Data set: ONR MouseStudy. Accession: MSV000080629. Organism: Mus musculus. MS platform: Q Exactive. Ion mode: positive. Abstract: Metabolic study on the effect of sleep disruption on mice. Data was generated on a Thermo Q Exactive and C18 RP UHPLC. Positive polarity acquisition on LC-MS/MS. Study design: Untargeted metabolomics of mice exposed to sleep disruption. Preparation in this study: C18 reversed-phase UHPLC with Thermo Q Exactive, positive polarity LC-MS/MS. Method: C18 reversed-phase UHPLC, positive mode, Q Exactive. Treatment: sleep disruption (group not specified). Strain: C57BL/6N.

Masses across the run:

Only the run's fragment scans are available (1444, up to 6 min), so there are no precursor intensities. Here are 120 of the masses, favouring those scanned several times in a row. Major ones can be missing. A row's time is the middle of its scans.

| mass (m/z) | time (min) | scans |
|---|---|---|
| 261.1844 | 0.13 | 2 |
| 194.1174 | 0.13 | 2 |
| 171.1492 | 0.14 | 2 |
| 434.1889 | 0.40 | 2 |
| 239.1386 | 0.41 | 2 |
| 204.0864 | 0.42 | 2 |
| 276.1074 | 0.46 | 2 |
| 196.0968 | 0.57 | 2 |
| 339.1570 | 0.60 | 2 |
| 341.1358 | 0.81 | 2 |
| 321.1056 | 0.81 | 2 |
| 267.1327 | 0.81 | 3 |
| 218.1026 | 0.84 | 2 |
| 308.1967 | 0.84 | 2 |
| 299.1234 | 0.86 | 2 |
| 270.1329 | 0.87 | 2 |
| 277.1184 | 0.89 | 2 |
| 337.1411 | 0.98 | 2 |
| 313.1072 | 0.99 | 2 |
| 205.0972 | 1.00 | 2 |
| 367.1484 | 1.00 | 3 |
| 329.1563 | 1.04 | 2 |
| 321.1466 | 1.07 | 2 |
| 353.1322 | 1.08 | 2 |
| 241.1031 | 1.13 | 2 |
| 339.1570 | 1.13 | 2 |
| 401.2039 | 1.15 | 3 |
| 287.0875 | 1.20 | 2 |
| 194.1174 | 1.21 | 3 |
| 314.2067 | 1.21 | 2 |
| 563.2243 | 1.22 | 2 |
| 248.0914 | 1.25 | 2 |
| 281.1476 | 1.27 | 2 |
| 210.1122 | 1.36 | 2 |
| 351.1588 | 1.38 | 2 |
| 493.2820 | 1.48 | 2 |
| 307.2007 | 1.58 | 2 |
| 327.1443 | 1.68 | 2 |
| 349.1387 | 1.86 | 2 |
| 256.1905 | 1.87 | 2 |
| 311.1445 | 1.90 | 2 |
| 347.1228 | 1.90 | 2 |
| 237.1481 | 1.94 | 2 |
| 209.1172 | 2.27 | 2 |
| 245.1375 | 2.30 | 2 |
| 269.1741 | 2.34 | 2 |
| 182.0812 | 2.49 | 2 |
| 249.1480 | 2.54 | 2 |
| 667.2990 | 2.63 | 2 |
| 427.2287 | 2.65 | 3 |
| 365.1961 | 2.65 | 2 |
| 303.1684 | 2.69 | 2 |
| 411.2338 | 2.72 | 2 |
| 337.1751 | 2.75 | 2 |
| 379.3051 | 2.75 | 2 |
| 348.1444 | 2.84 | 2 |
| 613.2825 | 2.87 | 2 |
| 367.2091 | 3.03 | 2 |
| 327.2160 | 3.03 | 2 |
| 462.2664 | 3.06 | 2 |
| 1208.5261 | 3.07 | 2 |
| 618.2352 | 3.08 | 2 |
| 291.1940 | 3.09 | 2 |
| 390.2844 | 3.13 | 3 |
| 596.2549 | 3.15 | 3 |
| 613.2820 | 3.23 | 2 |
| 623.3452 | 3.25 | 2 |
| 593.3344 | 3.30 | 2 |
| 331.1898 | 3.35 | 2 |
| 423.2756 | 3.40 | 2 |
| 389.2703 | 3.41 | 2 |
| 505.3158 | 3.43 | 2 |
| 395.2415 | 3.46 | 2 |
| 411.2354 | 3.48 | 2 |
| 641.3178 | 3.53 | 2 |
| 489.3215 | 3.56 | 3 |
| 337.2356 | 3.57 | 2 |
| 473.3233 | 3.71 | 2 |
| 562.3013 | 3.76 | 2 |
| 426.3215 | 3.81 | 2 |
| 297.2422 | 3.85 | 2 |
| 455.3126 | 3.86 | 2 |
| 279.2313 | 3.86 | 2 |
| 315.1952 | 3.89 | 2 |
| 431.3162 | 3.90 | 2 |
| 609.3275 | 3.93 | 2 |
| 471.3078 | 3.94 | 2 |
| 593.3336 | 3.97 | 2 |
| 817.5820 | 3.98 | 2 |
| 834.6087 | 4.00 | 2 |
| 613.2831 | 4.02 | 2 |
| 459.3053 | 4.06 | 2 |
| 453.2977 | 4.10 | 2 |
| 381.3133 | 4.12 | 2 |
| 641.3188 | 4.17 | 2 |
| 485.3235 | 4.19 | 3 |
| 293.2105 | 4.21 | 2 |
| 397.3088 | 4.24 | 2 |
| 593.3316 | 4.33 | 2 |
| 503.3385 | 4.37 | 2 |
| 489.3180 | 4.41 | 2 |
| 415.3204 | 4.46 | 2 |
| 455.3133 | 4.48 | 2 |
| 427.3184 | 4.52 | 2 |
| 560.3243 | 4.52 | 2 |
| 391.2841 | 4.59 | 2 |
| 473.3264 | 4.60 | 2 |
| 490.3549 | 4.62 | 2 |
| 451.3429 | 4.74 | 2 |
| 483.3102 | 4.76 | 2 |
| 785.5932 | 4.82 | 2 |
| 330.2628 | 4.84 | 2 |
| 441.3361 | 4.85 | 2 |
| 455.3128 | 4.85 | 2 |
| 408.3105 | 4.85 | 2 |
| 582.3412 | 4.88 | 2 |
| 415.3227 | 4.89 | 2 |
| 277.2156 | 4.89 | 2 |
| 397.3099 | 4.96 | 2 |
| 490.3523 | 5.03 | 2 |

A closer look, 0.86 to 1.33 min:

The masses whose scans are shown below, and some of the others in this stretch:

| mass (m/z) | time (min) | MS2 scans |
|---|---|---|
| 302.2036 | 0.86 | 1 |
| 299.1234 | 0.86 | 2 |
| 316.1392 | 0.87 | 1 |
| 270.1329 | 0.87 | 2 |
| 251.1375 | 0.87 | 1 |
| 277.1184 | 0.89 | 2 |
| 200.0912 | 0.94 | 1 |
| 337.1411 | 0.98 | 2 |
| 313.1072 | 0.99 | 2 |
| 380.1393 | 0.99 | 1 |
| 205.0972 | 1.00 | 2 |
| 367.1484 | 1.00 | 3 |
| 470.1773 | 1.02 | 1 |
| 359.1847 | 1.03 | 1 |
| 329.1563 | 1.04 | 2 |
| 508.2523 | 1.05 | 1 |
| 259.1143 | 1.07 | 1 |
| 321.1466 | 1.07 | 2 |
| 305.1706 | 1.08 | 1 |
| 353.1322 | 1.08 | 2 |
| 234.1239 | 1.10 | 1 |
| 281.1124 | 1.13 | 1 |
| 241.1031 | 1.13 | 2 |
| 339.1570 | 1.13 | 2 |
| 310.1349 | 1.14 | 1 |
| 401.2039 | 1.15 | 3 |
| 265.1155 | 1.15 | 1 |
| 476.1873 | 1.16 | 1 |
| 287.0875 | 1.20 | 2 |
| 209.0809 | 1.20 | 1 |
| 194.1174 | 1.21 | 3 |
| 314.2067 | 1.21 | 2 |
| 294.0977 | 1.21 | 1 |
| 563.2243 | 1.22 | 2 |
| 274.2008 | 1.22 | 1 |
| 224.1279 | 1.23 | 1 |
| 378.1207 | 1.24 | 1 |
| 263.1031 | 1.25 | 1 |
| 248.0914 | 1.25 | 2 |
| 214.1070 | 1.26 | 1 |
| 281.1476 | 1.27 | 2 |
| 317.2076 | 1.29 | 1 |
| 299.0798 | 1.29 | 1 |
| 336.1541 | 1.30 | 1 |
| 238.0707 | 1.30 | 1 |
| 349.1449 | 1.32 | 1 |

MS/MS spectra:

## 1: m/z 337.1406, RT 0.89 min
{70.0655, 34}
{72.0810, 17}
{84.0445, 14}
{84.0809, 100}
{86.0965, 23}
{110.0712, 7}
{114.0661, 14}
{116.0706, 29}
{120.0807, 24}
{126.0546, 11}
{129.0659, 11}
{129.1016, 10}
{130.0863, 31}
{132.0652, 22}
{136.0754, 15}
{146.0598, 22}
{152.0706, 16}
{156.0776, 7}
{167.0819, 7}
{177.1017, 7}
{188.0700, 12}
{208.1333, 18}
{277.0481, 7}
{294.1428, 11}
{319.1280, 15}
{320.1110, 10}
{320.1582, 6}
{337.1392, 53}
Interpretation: Tentative composition C16H21N2O6+. Another ion of the same compound would help confirm this. (p = 0.68).
Peak assignments: m/z 337.1392 precursor | m/z 320.1110 C16H18NO6+ loss of NH3 | m/z 319.1280 C16H19N2O5+ loss of H2O | m/z 208.1333 C12H18NO2+ | m/z 188.0700 C11H10NO2+ | m/z 177.1017 C10H13N2O+ | m/z 167.0819 C8H11N2O2+ | m/z 152.0706 C8H10NO2+ | m/z 146.0598 C9H8NO+ | m/z 136.0754 C8H10NO+ | m/z 132.0652 C5H10NO3+ | m/z 130.0863 C6H12NO2+ | m/z 129.1016 C6H13N2O+ | m/z 129.0659 C5H9N2O2+ | m/z 126.0546 C6H8NO2+ | m/z 120.0807 C8H10N+ | m/z 116.0706 C5H10NO2+ | m/z 86.0965 C5H12N+ | m/z 84.0809 C5H10N+ | m/z 84.0445 C4H6NO+ | m/z 72.0810 C4H10N+ | m/z 70.0655 C4H8N+

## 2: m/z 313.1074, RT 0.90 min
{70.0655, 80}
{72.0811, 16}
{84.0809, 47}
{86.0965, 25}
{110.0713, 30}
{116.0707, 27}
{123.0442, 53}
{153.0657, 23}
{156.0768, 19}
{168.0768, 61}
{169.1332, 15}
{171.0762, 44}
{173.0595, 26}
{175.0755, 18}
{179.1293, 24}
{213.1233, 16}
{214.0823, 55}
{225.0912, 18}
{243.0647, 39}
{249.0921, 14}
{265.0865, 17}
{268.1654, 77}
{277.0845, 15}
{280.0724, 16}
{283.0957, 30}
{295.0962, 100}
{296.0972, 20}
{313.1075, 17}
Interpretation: Mass differences fit H2O to 295.0962, CH2O to 283.0957, CH2O2 + H2O to 249.0921. By mass alone: 116.0707 C5H10NO2+, 86.0965 C5H12N+, 84.0809 C5H10N+, 72.0811 C4H10N+, 70.0655 C4H8N+.

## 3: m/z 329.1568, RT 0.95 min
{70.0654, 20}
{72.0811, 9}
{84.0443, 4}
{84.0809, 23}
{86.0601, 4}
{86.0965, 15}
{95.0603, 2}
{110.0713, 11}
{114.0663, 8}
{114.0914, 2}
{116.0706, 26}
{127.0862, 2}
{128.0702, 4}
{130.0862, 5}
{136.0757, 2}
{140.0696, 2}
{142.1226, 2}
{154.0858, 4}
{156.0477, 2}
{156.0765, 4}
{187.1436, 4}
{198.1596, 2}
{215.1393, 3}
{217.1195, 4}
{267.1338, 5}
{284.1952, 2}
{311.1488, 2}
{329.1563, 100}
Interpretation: Tentative formulas, best first: C12H21N6O5+, score 0.27. By mass alone: 116.0706 C5H10NO2+, 95.0603 C5H7N2+, 86.0965 C5H12N+, 86.0601 C4H8NO+, 84.0809 C5H10N+, 84.0443 C4H6NO+, 72.0811 C4H10N+, 70.0654 C4H8N+.

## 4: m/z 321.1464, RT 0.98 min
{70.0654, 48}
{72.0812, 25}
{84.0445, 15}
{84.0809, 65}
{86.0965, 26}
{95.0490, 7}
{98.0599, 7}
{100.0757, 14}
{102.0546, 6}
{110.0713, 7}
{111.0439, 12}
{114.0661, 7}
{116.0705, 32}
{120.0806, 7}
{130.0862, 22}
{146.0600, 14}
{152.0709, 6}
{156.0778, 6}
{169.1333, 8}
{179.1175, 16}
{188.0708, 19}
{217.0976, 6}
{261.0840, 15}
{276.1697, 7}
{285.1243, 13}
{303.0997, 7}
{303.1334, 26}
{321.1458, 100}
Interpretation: Tentative composition C16H21N2O5+. The call may need more than this one scan. (p = 0.63).
Peak assignments: m/z 321.1458 precursor | m/z 303.1334 C16H19N2O4+ loss of H2O | m/z 285.1243 C16H17N2O3+ loss of 2 H2O | m/z 217.0976 C12H13N2O2+ | m/z 188.0708 C11H10NO2+ | m/z 179.1175 C10H15N2O+ | m/z 169.1333 C9H17N2O+ | m/z 152.0709 C8H10NO2+ | m/z 146.0600 C9H8NO+ | m/z 130.0862 C6H12NO2+ | m/z 120.0806 C8H10N+ | m/z 116.0705 C5H10NO2+ | m/z 111.0439 C6H7O2+ | m/z 102.0546 C4H8NO2+ | m/z 100.0757 C5H10NO+ | m/z 98.0599 C5H8NO+ | m/z 95.0490 C6H7O+ | m/z 86.0965 C5H12N+ | m/z 84.0809 C5H10N+ | m/z 84.0445 C4H6NO+ | m/z 72.0812 C4H10N+ | m/z 70.0654 C4H8N+

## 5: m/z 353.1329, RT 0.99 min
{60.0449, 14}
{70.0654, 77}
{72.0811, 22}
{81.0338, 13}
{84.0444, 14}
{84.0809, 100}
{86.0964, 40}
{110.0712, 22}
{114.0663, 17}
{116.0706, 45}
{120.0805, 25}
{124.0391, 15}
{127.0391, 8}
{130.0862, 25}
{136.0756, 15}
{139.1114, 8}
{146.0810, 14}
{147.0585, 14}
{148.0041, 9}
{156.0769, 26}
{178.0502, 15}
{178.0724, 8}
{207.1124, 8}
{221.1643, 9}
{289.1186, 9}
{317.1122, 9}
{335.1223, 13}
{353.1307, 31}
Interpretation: Tentative formulas, best first: C16H21N2O7+, score 0.49; C11H21N4O9+, score 0.08. Mass differences fit H2O to 335.1223. By mass alone: 146.0810 C6H12NO3+, 120.0805 C8H10N+, 116.0706 C5H10NO2+, 86.0964 C5H12N+, 84.0809 C5H10N+, 84.0444 C4H6NO+, 72.0811 C4H10N+, 70.0654 C4H8N+, 60.0449 C2H6NO+.

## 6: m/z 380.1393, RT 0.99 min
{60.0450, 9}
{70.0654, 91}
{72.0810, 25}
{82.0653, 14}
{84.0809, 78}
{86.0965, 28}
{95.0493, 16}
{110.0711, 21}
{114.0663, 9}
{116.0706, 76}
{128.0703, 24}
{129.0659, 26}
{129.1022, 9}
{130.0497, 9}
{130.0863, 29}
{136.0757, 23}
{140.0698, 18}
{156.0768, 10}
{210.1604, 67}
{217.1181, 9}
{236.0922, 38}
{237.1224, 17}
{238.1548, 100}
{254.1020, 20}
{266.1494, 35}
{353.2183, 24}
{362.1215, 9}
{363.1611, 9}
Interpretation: Tentative composition C15H23N3NaO7+. Another ion of the same compound would help confirm this. (p = 0.67).
Peak assignments: m/z 238.1548 C12H20N3O2+ | m/z 236.0922 C12H14NO4+ | m/z 210.1604 C11H20N3O+ | m/z 156.0768 C6H10N3O2+ | m/z 140.0698 C7H10NO2+ | m/z 136.0757 C8H10NO+ | m/z 130.0863 C6H12NO2+ | m/z 130.0497 C5H8NO3+ | m/z 129.1022 C6H13N2O+ | m/z 129.0659 C5H9N2O2+ | m/z 128.0703 C6H10NO2+ | m/z 116.0706 C5H10NO2+ | m/z 114.0663 C4H8N3O+ | m/z 110.0711 C5H8N3+ | m/z 95.0493 C6H7O+ | m/z 86.0965 C5H12N+ | m/z 84.0809 C5H10N+ | m/z 82.0653 C5H8N+ | m/z 72.0810 C4H10N+ | m/z 70.0654 C4H8N+ | m/z 60.0450 C2H6NO+

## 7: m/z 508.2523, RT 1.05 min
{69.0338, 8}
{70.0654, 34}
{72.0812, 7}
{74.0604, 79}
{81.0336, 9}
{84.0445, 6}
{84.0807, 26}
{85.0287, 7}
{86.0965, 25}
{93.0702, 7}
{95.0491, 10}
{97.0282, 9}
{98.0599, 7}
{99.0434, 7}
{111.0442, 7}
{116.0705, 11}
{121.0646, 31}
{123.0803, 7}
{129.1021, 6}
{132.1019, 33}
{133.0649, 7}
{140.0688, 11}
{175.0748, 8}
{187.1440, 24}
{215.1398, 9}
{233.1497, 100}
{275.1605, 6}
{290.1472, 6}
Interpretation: By mass alone: 116.0705 C5H10NO2+, 93.0702 C7H9+, 86.0965 C5H12N+, 85.0287 C4H5O2+, 84.0807 C5H10N+, 84.0445 C4H6NO+, 74.0604 C3H8NO+, 72.0812 C4H10N+, 70.0654 C4H8N+.

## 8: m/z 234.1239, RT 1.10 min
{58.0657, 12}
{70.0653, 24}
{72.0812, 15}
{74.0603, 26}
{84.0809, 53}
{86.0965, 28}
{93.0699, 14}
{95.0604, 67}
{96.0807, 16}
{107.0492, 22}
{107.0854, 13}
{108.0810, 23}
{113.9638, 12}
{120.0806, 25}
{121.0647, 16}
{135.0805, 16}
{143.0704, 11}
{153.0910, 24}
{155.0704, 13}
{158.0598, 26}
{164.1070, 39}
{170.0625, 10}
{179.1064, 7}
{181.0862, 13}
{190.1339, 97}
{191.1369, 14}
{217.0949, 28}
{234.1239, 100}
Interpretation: Ion C12H16N3O2+, likely [M+H]+ of C12H15N3O2; structure open. (p = 0.75).
Peak assignments: m/z 234.1239 precursor | m/z 190.1339 C11H16N3+ loss of CO2 | m/z 179.1064 C11H15O2+ loss of CHN3 | m/z 164.1070 C10H14NO+ loss of C2H2N2O | m/z 158.0598 C10H8NO+ loss of C2H8N2O | m/z 153.0910 C9H13O2+ loss of C3H3N3 | m/z 135.0805 C9H11O+ loss of C3H5N3O | m/z 121.0647 C8H9O+ | m/z 120.0806 C8H10N+ | m/z 108.0810 C7H10N+ | m/z 107.0854 C8H11+ | m/z 107.0492 C7H7O+ | m/z 96.0807 C6H10N+ | m/z 95.0604 C5H7N2+ | m/z 93.0699 C7H9+ | m/z 86.0965 C5H12N+ | m/z 84.0809 C5H10N+ | m/z 74.0603 C3H8NO+ | m/z 72.0812 C4H10N+ | m/z 70.0653 C4H8N+ | m/z 58.0657 C3H8N+
Candidates for C12H15N3O2 [M+H]+, with the chance of each: Cc1ccc(C)n1C(Cc1cnc[nH]1)C(=O)O 0.44 | other 0.56

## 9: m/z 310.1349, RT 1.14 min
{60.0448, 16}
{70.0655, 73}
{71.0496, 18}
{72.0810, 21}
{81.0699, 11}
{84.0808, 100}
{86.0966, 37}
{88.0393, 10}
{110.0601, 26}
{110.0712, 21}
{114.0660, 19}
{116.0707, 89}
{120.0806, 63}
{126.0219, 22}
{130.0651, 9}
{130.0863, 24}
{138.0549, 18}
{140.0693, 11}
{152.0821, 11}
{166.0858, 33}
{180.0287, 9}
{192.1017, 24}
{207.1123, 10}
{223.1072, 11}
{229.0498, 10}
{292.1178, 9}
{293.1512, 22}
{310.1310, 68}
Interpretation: By mass alone: 130.0651 C9H8N+, 120.0806 C8H10N+, 116.0707 C5H10NO2+, 88.0393 C3H6NO2+, 86.0966 C5H12N+, 84.0808 C5H10N+, 81.0699 C6H9+, 72.0810 C4H10N+, 70.0655 C4H8N+, 60.0448 C2H6NO+.

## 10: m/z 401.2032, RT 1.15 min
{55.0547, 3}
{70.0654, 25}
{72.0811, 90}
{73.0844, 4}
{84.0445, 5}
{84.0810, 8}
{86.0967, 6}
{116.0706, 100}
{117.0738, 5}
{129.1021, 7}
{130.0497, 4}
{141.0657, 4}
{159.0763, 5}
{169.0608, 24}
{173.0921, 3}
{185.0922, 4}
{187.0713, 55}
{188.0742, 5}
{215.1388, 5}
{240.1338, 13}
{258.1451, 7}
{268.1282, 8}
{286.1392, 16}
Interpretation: Ion C17H29N4O7+, likely [M+H]+ of C17H28N4O7; structure open. (p = 0.94).
Peak assignments: m/z 286.1392 C12H20N3O5+ | m/z 268.1282 C12H18N3O4+ | m/z 258.1451 C11H20N3O4+ | m/z 240.1338 C11H18N3O3+ | m/z 215.1388 C10H19N2O3+ | m/z 187.0713 C7H11N2O4+ | m/z 169.0608 C7H9N2O3+ | m/z 159.0763 C6H11N2O3+ | m/z 141.0657 C6H9N2O2+ | m/z 130.0497 C5H8NO3+ | m/z 129.1021 C6H13N2O+ | m/z 116.0706 C5H10NO2+ | m/z 86.0967 C5H12N+ | m/z 84.0810 C5H10N+ | m/z 84.0445 C4H6NO+ | m/z 72.0811 C4H10N+ | m/z 70.0654 C4H8N+
Candidates for C17H28N4O7 [M+H]+, with the chance of each: CC(C)C(NC(=O)CNC(=O)C(N)CCC(=O)O)C(=O)N1CCCC1C(=O)O (in silico) 0.16 | other 0.84

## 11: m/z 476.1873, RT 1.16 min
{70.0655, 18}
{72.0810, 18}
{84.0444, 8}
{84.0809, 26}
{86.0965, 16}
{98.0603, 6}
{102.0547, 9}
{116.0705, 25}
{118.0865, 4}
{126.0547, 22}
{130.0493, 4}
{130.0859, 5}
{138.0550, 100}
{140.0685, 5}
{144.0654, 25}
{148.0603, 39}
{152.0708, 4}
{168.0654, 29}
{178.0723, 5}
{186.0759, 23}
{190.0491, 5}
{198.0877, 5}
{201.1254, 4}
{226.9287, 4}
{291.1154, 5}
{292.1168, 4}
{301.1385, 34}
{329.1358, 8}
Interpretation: Tentative: (anNAM)-Ae (C19H29N3O11, [M+H]+), CC(=O)NC1C2OCC(O2)C(O)C1OC(C)C(=O)NC(C)C(=O)NC(CCC(=O)O)C(=O)O, or a close isomer. Class: Organic acids and derivatives / Carboxylic acids and derivatives.
Peak assignments: m/z 329.1358 C14H21N2O7+ | m/z 301.1385 C13H21N2O6+ | m/z 186.0759 C8H12NO4+ | m/z 168.0654 C8H10NO3+ | m/z 148.0603 C5H10NO4+ | m/z 144.0654 C6H10NO3+ | m/z 138.0550 C7H8NO2+ | m/z 130.0493 C5H8NO3+ | m/z 126.0547 C6H8NO2+ | m/z 116.0705 C5H10NO2+ | m/z 102.0547 C4H8NO2+ | m/z 98.0603 C5H8NO+ | m/z 84.0809 C5H10N+

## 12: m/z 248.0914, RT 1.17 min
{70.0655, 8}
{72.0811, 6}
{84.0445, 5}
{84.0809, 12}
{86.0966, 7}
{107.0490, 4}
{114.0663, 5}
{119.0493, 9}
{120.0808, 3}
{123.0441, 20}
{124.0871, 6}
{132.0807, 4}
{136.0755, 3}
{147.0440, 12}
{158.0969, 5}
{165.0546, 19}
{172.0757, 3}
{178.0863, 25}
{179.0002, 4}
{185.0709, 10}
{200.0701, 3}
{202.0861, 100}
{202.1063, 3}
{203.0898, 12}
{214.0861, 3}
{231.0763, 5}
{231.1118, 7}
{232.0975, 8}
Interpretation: Ion formula C13H14NO4+; adduct and structure open. (p = 0.99).
Peak assignments: m/z 202.0861 C12H12NO2+ loss of CH2O2 | m/z 178.0863 C10H12NO2+ loss of C3H2O2 | m/z 165.0546 C9H9O3+ loss of C4H5NO | m/z 158.0969 C11H12N+ loss of C2H2O4 | m/z 147.0440 C9H7O2+ | m/z 132.0807 C9H10N+ | m/z 123.0441 C7H7O2+ | m/z 119.0493 C8H7O+ | m/z 84.0809 C5H10N+ | m/z 84.0445 C4H6NO+ | m/z 70.0655 C4H8N+

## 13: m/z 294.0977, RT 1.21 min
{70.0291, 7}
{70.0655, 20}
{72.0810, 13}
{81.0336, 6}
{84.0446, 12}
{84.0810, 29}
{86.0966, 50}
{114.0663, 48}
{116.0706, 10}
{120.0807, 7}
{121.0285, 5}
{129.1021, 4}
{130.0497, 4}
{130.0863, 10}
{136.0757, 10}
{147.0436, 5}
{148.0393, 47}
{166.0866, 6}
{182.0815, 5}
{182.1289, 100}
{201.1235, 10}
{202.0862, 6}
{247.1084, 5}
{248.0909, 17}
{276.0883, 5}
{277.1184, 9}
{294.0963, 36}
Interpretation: Tentative composition C14H16NO6+. The call may need more than this one scan. (p = 0.56).
Peak assignments: m/z 294.0963 precursor | m/z 276.0883 C14H14NO5+ loss of H2O | m/z 248.0909 C13H14NO4+ loss of CH2O2 | m/z 202.0862 C12H12NO2+ loss of C2H4O4 | m/z 182.0815 C9H12NO3+ | m/z 166.0866 C9H12NO2+ | m/z 148.0393 C8H6NO2+ | m/z 147.0436 C9H7O2+ | m/z 136.0757 C8H10NO+ | m/z 130.0863 C6H12NO2+ | m/z 130.0497 C5H8NO3+ | m/z 121.0285 C7H5O2+ | m/z 120.0807 C8H10N+ | m/z 84.0810 C5H10N+ | m/z 84.0446 C4H6NO+ | m/z 81.0336 C5H5O+ | m/z 72.0810 C4H10N+ | m/z 70.0655 C4H8N+ | m/z 70.0291 C3H4NO+
Candidates for C14H15NO6 [M+H]+, with the chance of each: O=C(O)CCC(NC(=O)C=Cc1ccc(O)cc1)C(=O)O 0.13 | other 0.87

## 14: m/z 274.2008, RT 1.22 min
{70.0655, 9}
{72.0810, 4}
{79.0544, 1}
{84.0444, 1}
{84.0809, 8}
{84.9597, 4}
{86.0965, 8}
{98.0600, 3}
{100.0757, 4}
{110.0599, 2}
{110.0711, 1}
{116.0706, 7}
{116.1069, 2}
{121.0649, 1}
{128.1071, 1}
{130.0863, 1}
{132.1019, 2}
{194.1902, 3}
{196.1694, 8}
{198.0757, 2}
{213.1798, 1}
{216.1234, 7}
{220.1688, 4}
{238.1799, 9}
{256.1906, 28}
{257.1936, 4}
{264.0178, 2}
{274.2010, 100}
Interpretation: Ion C14H28NO4+, likely [M+H]+ of C14H27NO4; structure open. (p = 0.72).
Peak assignments: m/z 274.2010 precursor | m/z 256.1906 C14H26NO3+ loss of H2O | m/z 238.1799 C14H24NO2+ loss of 2 H2O | m/z 220.1688 C14H22NO+ loss of 3 H2O | m/z 216.1234 C10H18NO4+ loss of C4H10 | m/z 196.1694 C12H22NO+ loss of C2H6O3 | m/z 194.1902 C13H24N+ loss of CH4O4 | m/z 132.1019 C6H14NO2+ | m/z 130.0863 C6H12NO2+ | m/z 121.0649 C8H9O+ | m/z 116.1069 C6H14NO+ | m/z 116.0706 C5H10NO2+ | m/z 110.0599 C6H8NO+ | m/z 100.0757 C5H10NO+ | m/z 98.0600 C5H8NO+ | m/z 86.0965 C5H12N+ | m/z 84.0809 C5H10N+ | m/z 72.0810 C4H10N+ | m/z 70.0655 C4H8N+

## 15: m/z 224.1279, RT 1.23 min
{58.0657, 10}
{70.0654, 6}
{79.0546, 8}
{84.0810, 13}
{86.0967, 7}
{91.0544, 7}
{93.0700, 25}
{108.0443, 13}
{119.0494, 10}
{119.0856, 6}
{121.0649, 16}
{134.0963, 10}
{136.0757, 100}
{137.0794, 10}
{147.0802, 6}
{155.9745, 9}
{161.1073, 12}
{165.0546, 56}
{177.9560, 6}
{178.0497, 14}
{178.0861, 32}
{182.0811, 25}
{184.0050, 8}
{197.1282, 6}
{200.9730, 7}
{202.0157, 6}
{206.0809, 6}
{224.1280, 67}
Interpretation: Ion formula C12H18NO3+; adduct and structure open. (p = 1.00).
Peak assignments: m/z 224.1280 precursor | m/z 182.0811 C9H12NO3+ loss of C3H6 | m/z 178.0861 C10H12NO2+ loss of C2H6O | m/z 165.0546 C9H9O3+ loss of C3H9N | m/z 147.0802 C10H11O+ loss of C2H7NO2 | m/z 136.0757 C8H10NO+ loss of C4H8O2 | m/z 134.0963 C9H12N+ loss of C3H6O3 | m/z 121.0649 C8H9O+ | m/z 119.0856 C9H11+ | m/z 119.0494 C8H7O+ | m/z 108.0443 C6H6NO+ | m/z 93.0700 C7H9+ | m/z 91.0544 C7H7+ | m/z 86.0967 C5H12N+ | m/z 84.0810 C5H10N+ | m/z 79.0546 C6H7+ | m/z 70.0654 C4H8N+ | m/z 58.0657 C3H8N+

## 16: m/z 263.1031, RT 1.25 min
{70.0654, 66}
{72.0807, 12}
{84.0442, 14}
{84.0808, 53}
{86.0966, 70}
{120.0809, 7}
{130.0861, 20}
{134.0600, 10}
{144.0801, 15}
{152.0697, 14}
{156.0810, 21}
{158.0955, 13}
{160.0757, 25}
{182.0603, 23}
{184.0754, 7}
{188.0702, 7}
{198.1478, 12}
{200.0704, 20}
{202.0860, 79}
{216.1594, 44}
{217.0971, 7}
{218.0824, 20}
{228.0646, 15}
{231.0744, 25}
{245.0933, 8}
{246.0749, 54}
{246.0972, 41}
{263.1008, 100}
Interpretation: Ion C13H15N2O4+, likely [M+H]+ of C13H14N2O4; structure open. (p = 0.93).
Peak assignments: m/z 263.1008 precursor | m/z 246.0749 C13H12NO4+ loss of NH3 | m/z 245.0933 C13H13N2O3+ loss of H2O | m/z 228.0646 C13H10NO3+ loss of H2O + NH3 | m/z 218.0824 C12H12NO3+ loss of CH3NO | m/z 217.0971 C12H13N2O2+ loss of CH2O2 | m/z 202.0860 C12H12NO2+ loss of CH3NO2 | m/z 200.0704 C12H10NO2+ loss of CH5NO2 | m/z 188.0702 C11H10NO2+ loss of C2H5NO2 | m/z 184.0754 C12H10NO+ loss of CH5NO3 | m/z 182.0603 C12H8NO+ | m/z 160.0757 C10H10NO+ | m/z 158.0955 C11H12N+ | m/z 156.0810 C11H10N+ | m/z 152.0697 C8H10NO2+ | m/z 144.0801 C10H10N+ | m/z 134.0600 C8H8NO+ | m/z 120.0809 C8H10N+ | m/z 84.0808 C5H10N+ | m/z 84.0442 C4H6NO+ | m/z 72.0807 C4H10N+ | m/z 70.0654 C4H8N+

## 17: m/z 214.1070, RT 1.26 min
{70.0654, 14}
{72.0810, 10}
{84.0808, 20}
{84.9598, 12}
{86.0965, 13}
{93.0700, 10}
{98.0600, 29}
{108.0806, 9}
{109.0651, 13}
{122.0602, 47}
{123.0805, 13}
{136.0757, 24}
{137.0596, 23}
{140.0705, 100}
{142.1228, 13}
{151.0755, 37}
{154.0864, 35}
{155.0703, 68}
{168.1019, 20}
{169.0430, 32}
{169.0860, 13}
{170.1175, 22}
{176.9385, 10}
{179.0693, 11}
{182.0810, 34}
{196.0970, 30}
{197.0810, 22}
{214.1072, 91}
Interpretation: Ion formula C10H16NO4+; adduct and structure open. (p = 1.00).
Peak assignments: m/z 214.1072 precursor | m/z 197.0810 C10H13O4+ loss of NH3 | m/z 196.0970 C10H14NO3+ loss of H2O | m/z 182.0810 C9H12NO3+ loss of CH4O | m/z 179.0693 C10H11O3+ loss of H2O + NH3 | m/z 170.1175 C9H16NO2+ loss of CO2 | m/z 169.0860 C9H13O3+ loss of CH3NO | m/z 168.1019 C9H14NO2+ loss of CH2O2 | m/z 155.0703 C8H11O3+ loss of C2H5NO | m/z 154.0864 C8H12NO2+ loss of C2H4O2 | m/z 151.0755 C9H11O2+ loss of CH5NO2 | m/z 142.1228 C8H16NO+ loss of C2O3 | m/z 140.0705 C7H10NO2+ loss of C3H6O2 | m/z 137.0596 C8H9O2+ loss of C2H7NO2 | m/z 136.0757 C8H10NO+ loss of C2H6O3 | m/z 123.0805 C8H11O+ loss of C2H5NO3 | m/z 122.0602 C7H8NO+ loss of C3H8O3 | m/z 109.0651 C7H9O+ | m/z 108.0806 C7H10N+ | m/z 98.0600 C5H8NO+ | m/z 93.0700 C7H9+ | m/z 86.0965 C5H12N+ | m/z 84.0808 C5H10N+ | m/z 72.0810 C4H10N+ | m/z 70.0654 C4H8N+
Candidates for C10H12O4 [M+NH4]+, with the chance of each: Cantharidin, CC12C(=O)OC(=O)C1(C)C1CCC2O1 0.11 | other 0.89

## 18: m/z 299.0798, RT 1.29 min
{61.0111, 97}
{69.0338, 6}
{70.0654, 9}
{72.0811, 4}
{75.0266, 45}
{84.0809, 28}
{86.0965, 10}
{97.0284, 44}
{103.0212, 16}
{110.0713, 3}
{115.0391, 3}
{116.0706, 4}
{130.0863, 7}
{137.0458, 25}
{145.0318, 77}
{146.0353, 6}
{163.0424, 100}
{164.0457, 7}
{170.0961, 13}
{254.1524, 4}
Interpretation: Formula C11H14N4O4S, ion [M+H]+. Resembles 5'-Methylthioinosine (CSCC1OC(n2cnc3c(=O)nc[nH]c32)C(O)C1O) but not peak for peak; possibly an isomer. Class: Nucleosides, nucleotides, and analogues > 5-deoxyribonucleosides.
Peak assignments: m/z 163.0424 C6H11O3S+ | m/z 145.0318 C6H9O2S+ | m/z 137.0458 C5H5N4O+ | m/z 115.0391 C5H7O3+ | m/z 103.0212 C4H7OS+ | m/z 97.0284 C5H5O2+ | m/z 75.0266 C3H7S+ | m/z 69.0338 C4H5O+ | m/z 61.0111 C2H5S+

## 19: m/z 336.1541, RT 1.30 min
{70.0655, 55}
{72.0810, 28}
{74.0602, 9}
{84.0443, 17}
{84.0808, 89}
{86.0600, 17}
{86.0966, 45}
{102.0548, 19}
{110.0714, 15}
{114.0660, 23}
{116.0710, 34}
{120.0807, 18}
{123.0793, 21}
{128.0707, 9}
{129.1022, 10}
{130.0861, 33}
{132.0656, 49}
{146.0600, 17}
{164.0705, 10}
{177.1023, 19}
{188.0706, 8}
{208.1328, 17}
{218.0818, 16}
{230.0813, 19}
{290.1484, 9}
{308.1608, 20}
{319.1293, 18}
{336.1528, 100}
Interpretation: Ion C16H22N3O5+, likely [M+H]+ of C16H21N3O5; structure open. (p = 0.99). Class: Carboxylic acids and derivatives.
Peak assignments: m/z 336.1528 precursor | m/z 319.1293 C16H19N2O5+ loss of NH3 | m/z 308.1608 C15H22N3O4+ loss of CO | m/z 290.1484 C15H20N3O3+ loss of CH2O2 | m/z 230.0813 C13H12NO3+ | m/z 218.0818 C12H12NO3+ | m/z 208.1328 C12H18NO2+ | m/z 188.0706 C11H10NO2+ | m/z 177.1023 C10H13N2O+ | m/z 164.0705 C9H10NO2+ | m/z 146.0600 C9H8NO+ | m/z 132.0656 C5H10NO3+ | m/z 130.0861 C6H12NO2+ | m/z 129.1022 C6H13N2O+ | m/z 128.0707 C6H10NO2+ | m/z 120.0807 C8H10N+ | m/z 116.0710 C5H10NO2+ | m/z 114.0660 C4H8N3O+ | m/z 110.0714 C5H8N3+ | m/z 102.0548 C4H8NO2+ | m/z 86.0966 C5H12N+ | m/z 86.0600 C4H8NO+ | m/z 84.0808 C5H10N+ | m/z 84.0443 C4H6NO+ | m/z 74.0602 C3H8NO+ | m/z 72.0810 C4H10N+ | m/z 70.0655 C4H8N+
Candidates for C16H21N3O5 [M+H]+, with the chance of each: NCC(=O)NC(Cc1ccccc1)C(=O)N1CC(O)CC1C(=O)O (in silico) 0.07 | NC(Cc1ccccc1)C(=O)NCC(=O)N1CC(O)CC1C(=O)O (in silico) 0.05 | other 0.88

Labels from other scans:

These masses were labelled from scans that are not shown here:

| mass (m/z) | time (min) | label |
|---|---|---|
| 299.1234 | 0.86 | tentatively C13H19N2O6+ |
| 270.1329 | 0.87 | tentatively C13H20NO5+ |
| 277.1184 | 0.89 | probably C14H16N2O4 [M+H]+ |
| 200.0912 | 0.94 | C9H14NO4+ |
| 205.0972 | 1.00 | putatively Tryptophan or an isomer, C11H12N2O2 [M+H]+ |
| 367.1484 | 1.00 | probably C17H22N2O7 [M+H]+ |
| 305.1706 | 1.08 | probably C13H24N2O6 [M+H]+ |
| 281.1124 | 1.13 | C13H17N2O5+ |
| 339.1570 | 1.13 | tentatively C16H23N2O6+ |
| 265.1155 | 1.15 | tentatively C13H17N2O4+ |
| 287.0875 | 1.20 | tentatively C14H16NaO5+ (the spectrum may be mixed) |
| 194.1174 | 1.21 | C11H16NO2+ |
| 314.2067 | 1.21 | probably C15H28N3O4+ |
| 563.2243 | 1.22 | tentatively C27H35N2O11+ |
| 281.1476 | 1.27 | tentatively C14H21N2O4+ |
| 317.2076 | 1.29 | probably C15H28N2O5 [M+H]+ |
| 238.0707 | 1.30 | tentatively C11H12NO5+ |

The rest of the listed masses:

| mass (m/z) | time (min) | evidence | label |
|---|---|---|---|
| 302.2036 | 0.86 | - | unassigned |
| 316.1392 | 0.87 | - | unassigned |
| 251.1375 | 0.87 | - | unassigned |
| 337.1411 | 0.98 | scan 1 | tentatively C16H21N2O6+ |
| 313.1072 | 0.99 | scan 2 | unassigned |
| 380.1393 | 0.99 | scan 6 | tentatively C15H23N3NaO7+ |
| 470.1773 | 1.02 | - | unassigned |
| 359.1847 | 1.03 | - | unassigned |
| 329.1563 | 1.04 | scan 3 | unassigned |
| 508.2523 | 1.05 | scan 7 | unassigned |
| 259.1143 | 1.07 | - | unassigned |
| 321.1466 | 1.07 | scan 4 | tentatively C16H21N2O5+ |
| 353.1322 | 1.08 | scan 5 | unassigned |
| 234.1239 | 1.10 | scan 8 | probably C12H15N3O2 [M+H]+ |
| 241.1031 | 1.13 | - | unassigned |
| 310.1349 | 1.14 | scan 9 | unassigned |
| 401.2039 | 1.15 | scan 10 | probably C17H28N4O7 [M+H]+ |
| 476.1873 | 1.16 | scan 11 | tentatively (anNAM)-Ae or an isomer, C19H29N3O11 [M+H]+ |
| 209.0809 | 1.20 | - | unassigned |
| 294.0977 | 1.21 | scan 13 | tentatively C14H16NO6+ |
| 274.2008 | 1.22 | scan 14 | probably C14H27NO4 [M+H]+ |
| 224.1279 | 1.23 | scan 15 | C12H18NO3+ |
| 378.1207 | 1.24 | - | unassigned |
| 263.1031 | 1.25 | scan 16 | probably C13H14N2O4 [M+H]+ |
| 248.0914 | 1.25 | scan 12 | C13H14NO4+ |
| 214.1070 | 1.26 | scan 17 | C10H16NO4+ |
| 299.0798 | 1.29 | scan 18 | tentatively 5'-Methylthioinosine or an isomer, C11H14N4O4S [M+H]+ |
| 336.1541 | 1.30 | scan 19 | probably C16H21N3O5 [M+H]+ |
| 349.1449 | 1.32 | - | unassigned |